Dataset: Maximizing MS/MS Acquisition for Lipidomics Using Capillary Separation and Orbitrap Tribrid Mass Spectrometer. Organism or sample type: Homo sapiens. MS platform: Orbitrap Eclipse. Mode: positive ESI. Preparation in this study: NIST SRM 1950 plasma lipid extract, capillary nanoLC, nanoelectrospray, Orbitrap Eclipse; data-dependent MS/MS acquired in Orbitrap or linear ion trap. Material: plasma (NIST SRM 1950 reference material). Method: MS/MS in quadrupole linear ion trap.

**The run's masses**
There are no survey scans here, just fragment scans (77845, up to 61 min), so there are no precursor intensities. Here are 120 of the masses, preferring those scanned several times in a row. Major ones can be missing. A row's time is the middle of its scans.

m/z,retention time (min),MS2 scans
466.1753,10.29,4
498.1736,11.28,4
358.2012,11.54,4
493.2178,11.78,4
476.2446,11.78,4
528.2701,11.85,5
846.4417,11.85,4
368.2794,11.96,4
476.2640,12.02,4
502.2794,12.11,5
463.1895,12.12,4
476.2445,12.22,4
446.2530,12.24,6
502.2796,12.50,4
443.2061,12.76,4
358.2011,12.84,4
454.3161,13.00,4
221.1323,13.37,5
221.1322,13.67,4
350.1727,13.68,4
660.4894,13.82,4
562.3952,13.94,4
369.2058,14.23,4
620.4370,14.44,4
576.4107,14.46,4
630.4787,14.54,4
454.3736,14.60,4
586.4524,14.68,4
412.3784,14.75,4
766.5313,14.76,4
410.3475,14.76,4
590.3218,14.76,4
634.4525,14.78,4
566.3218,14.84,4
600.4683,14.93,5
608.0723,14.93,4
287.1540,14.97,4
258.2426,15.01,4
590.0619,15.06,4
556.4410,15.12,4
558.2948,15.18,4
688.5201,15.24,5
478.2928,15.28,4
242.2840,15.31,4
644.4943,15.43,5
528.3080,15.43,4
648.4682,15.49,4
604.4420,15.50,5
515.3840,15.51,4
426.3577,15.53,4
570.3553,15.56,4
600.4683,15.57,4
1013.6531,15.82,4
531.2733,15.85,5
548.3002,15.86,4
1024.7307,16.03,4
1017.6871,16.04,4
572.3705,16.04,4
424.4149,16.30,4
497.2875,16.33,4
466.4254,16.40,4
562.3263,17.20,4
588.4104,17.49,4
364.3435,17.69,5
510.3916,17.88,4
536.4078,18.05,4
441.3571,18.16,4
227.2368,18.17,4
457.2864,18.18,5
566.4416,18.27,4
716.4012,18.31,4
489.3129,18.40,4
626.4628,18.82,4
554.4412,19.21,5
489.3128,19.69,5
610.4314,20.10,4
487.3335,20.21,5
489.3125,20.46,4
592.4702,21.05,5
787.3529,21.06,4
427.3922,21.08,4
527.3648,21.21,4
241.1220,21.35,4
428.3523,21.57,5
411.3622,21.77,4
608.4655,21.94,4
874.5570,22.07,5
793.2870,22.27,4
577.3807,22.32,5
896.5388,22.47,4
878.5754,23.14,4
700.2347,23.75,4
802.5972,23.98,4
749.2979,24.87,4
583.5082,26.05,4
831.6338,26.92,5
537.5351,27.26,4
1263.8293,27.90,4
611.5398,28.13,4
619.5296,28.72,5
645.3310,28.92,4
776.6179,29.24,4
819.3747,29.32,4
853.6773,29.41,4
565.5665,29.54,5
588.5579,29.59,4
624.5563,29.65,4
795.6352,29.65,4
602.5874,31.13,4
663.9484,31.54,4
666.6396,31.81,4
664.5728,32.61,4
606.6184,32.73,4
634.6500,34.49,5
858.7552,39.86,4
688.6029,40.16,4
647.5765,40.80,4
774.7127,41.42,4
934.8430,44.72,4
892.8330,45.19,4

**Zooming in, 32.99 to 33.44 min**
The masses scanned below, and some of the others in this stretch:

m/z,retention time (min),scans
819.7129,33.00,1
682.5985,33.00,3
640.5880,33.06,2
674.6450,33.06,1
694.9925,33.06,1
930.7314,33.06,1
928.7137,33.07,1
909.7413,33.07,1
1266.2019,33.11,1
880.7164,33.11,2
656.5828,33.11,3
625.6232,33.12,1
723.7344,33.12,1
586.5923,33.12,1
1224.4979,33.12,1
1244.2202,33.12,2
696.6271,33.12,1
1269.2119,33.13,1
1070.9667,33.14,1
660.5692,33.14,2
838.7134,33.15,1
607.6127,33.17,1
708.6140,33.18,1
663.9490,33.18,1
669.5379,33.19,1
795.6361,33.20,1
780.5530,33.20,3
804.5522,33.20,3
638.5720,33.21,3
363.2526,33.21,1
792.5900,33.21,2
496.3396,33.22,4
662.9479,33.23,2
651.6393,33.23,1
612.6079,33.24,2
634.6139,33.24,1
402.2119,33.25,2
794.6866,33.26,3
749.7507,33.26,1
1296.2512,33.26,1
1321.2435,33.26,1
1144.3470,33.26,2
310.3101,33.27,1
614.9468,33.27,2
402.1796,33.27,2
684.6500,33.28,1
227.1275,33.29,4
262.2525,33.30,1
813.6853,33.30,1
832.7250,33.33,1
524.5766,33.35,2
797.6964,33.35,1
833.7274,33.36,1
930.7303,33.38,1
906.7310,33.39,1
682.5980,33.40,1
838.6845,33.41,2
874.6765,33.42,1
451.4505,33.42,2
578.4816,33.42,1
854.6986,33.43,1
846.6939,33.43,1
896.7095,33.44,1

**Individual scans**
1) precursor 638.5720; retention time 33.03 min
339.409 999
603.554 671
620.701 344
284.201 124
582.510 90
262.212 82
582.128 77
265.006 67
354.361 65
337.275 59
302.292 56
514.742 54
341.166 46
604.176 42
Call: Ion formula probably C39H76NO5+. A better scan would help confirm this. Some main peaks are unassigned, so the spectrum may be mixed.

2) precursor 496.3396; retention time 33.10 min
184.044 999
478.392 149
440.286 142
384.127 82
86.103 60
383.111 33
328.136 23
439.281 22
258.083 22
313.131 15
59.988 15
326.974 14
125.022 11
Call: Composition C24H51NO7P+; not identified further.

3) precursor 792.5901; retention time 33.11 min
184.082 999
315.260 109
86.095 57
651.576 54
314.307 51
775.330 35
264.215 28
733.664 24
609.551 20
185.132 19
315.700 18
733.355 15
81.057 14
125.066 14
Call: Composition C46H83NO7P+; not identified further. A better scan would help confirm this.

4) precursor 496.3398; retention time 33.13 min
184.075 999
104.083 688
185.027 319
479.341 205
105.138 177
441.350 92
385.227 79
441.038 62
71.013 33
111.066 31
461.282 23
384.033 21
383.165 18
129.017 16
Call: Ion formula probably C24H51NO7P+. Likely class: Glycerophospholipids.
Assigned peaks:
- 184.075 = C12H10NO+

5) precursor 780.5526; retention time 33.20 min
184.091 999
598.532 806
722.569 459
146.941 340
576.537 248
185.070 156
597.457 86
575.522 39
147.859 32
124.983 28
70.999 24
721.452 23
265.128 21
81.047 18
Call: Ion formula probably C44H79NO8P+. A better scan would help confirm this.

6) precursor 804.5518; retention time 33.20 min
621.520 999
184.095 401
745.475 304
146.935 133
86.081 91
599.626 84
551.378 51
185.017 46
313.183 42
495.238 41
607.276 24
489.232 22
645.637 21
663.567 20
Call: Ion formula probably C44H80NNaO8P+.
Assigned peaks:
- 745.475 = C41H71NaO8P+

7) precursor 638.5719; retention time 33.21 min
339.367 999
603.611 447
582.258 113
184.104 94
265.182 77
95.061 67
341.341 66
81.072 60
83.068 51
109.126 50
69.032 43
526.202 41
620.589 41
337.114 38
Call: Ion formula probably C39H76NO5+. Some main peaks are unassigned, so the spectrum may be mixed.

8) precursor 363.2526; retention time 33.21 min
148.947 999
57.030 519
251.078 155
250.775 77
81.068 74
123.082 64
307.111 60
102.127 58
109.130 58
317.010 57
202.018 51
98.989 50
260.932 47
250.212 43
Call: Ion formula probably C22H35O4+. Some main peaks are unassigned, so the spectrum may be mixed.

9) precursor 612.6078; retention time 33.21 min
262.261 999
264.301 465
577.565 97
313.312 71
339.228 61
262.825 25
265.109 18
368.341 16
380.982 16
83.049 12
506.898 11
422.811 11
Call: Ion formula probably C42H78NO+. Another ion of the same compound would help confirm this. Some main peaks are unassigned, so the spectrum may be mixed.

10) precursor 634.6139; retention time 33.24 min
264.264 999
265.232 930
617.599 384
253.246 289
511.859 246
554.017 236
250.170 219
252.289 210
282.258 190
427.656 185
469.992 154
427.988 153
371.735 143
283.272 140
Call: Ion formula probably C41H80NO3+. Some main peaks are unassigned, so the spectrum may be mixed.

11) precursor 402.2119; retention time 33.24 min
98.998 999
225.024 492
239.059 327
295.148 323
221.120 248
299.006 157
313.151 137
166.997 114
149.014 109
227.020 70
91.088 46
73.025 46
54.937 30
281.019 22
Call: Reads as siloxane background ion. A better scan would help confirm this.

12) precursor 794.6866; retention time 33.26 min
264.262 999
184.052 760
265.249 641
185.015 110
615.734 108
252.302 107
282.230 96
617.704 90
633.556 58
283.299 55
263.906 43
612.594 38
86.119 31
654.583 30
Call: Ion formula probably C48H92NO7+. Some main peaks are unassigned, so the spectrum may be mixed.

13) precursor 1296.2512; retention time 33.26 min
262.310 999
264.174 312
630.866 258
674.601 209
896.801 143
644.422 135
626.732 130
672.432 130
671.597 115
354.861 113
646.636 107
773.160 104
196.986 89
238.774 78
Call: Ion formula probably C84H163N2O6+. Another ion of the same compound would help confirm this. Some main peaks are unassigned, so the spectrum may be mixed.

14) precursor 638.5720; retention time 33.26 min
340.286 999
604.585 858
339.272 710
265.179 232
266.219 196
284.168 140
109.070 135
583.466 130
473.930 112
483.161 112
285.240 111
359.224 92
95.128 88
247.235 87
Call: Ion formula probably C39H76NO5+. Some main peaks are unassigned, so the spectrum may be mixed.

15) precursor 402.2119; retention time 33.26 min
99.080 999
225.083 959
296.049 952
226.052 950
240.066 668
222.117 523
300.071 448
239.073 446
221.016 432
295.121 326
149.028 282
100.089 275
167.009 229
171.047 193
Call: Reads as siloxane background ion. A better scan would help confirm this.

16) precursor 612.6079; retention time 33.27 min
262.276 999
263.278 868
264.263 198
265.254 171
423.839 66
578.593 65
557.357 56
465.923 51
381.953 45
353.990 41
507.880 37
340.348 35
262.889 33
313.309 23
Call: Ion formula probably C42H78NO+. Another ion of the same compound would help confirm this. Some main peaks are unassigned, so the spectrum may be mixed.

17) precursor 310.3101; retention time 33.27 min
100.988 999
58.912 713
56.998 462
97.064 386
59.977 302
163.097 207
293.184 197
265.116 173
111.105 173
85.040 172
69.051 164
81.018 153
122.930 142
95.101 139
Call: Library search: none. No formula scored well.

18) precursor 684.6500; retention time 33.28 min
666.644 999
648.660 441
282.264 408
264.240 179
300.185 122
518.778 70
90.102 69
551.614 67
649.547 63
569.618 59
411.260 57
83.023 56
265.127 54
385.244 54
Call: Ion formula probably C42H86NO5+.

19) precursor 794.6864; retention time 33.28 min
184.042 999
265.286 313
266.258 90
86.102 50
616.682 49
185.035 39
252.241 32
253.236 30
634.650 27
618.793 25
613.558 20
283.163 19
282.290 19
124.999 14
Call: Ion formula probably C48H92NO7+. A better scan would help confirm this. Some main peaks are unassigned, so the spectrum may be mixed.

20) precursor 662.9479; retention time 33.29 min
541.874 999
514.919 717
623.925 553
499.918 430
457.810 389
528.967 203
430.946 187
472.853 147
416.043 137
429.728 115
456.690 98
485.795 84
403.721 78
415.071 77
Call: Reads as inorganic or metal-containing ion.

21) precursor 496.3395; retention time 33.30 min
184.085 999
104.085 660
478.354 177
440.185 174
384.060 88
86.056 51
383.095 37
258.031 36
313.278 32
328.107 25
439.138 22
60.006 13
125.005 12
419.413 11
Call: Ion formula probably C24H51NO7P+. A better scan would help confirm this.

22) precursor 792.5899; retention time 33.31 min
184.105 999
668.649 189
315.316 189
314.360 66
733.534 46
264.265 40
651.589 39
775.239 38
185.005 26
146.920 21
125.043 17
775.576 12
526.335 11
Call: Ion formula probably C46H83NO7P+. Some main peaks are unassigned, so the spectrum may be mixed.

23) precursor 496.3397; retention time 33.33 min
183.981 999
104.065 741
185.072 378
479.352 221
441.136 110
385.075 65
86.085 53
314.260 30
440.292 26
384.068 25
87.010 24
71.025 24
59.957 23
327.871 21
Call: Ion formula probably C24H51NO7P+.

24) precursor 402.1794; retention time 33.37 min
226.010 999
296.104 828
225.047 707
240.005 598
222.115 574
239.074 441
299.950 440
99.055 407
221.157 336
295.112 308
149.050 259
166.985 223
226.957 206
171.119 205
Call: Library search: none. No formula scored well. Precursor loses C6H12O6 to 222.115.

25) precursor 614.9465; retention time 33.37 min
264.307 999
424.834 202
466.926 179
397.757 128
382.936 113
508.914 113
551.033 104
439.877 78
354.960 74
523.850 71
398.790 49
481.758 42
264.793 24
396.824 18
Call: Reads as inorganic or metal-containing ion.

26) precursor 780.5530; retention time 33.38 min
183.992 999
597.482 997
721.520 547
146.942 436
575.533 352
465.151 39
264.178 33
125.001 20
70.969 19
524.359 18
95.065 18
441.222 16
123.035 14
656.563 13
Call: Composition C44H79NO8P+; not identified further. Likely class: Glycerophospholipids. A better scan would help confirm this.
Assigned peaks:
- 183.992 = C7H5O4P+•
- 597.482 = C32H70O7P+

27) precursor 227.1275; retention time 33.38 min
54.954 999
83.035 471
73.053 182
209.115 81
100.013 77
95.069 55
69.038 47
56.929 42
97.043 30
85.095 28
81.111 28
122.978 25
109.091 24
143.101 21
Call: Composition C12H19O4+; not identified further. A better scan would help confirm this. Some main peaks are unassigned, so the spectrum may be mixed.

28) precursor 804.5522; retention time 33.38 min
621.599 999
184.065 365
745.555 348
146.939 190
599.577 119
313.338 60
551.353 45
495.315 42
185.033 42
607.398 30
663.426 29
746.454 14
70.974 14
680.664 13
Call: Composition C44H80NNaO8P+; not identified further. A better scan would help confirm this.

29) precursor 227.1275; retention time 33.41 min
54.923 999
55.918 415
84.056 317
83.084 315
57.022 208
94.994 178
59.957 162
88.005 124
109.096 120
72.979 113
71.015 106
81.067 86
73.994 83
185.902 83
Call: Composition C12H19O4+; not identified further. A better scan would help confirm this. Some main peaks are unassigned, so the spectrum may be mixed.

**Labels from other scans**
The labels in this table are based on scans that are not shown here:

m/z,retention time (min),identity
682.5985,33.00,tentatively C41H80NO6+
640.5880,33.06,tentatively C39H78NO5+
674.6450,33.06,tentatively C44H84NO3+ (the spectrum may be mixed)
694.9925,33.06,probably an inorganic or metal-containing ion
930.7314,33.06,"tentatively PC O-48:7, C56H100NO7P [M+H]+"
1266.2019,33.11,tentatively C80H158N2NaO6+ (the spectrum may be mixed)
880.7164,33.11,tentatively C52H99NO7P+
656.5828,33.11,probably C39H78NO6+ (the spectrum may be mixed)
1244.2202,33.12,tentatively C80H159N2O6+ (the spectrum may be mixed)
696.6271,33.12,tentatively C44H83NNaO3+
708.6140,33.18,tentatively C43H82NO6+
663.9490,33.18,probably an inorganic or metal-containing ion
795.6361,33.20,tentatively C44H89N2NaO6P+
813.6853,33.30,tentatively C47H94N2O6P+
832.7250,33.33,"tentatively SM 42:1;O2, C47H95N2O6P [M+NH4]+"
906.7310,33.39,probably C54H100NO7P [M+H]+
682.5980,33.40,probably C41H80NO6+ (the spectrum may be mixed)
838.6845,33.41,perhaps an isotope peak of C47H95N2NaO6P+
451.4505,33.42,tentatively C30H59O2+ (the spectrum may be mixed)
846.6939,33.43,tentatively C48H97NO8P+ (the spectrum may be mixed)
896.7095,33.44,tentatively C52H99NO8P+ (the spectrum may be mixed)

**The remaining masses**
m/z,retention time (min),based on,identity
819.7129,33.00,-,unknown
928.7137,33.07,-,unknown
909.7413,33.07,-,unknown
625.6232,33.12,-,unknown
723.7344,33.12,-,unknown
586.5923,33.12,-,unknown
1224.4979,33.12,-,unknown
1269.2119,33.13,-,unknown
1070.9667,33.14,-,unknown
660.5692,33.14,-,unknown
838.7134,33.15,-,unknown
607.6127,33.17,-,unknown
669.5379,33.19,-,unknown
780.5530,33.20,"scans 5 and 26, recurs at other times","tentatively C44H79NO8P+ (perhaps background, or a peak's tail)"
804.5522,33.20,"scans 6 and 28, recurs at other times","tentatively C44H80NNaO8P+ (perhaps background, or a peak's tail)"
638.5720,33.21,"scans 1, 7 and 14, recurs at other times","tentatively C39H76NO5+ (the spectrum may be mixed) (perhaps background, or a peak's tail)"
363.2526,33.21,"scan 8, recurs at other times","tentatively C22H35O4+ (the spectrum may be mixed) (perhaps background, or a peak's tail)"
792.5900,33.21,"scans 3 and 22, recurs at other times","probably C46H83NO7P+ (perhaps background, or a peak's tail)"
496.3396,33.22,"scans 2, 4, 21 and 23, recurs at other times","probably C24H51NO7P+ (perhaps background, or a peak's tail)"
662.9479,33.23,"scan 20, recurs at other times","probably an inorganic or metal-containing ion (perhaps background, or a peak's tail)"
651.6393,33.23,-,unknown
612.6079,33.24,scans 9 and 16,tentatively C42H78NO+ (the spectrum may be mixed)
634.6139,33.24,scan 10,tentatively C41H80NO3+ (the spectrum may be mixed)
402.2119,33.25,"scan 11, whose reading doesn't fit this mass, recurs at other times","unknown (perhaps background, or a peak's tail)"
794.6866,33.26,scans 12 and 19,tentatively C48H92NO7+ (the spectrum may be mixed)
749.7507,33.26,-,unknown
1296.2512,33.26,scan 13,tentatively C84H163N2O6+ (the spectrum may be mixed)
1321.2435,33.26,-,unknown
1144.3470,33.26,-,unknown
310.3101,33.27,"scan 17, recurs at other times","unknown (perhaps background, or a peak's tail)"
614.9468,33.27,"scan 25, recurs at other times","probably an inorganic or metal-containing ion (perhaps background, or a peak's tail)"
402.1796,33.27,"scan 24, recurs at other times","unknown (perhaps background, or a peak's tail)"
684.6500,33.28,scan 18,tentatively C42H86NO5+
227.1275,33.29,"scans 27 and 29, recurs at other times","probably C12H19O4+ (the spectrum may be mixed) (perhaps background, or a peak's tail)"
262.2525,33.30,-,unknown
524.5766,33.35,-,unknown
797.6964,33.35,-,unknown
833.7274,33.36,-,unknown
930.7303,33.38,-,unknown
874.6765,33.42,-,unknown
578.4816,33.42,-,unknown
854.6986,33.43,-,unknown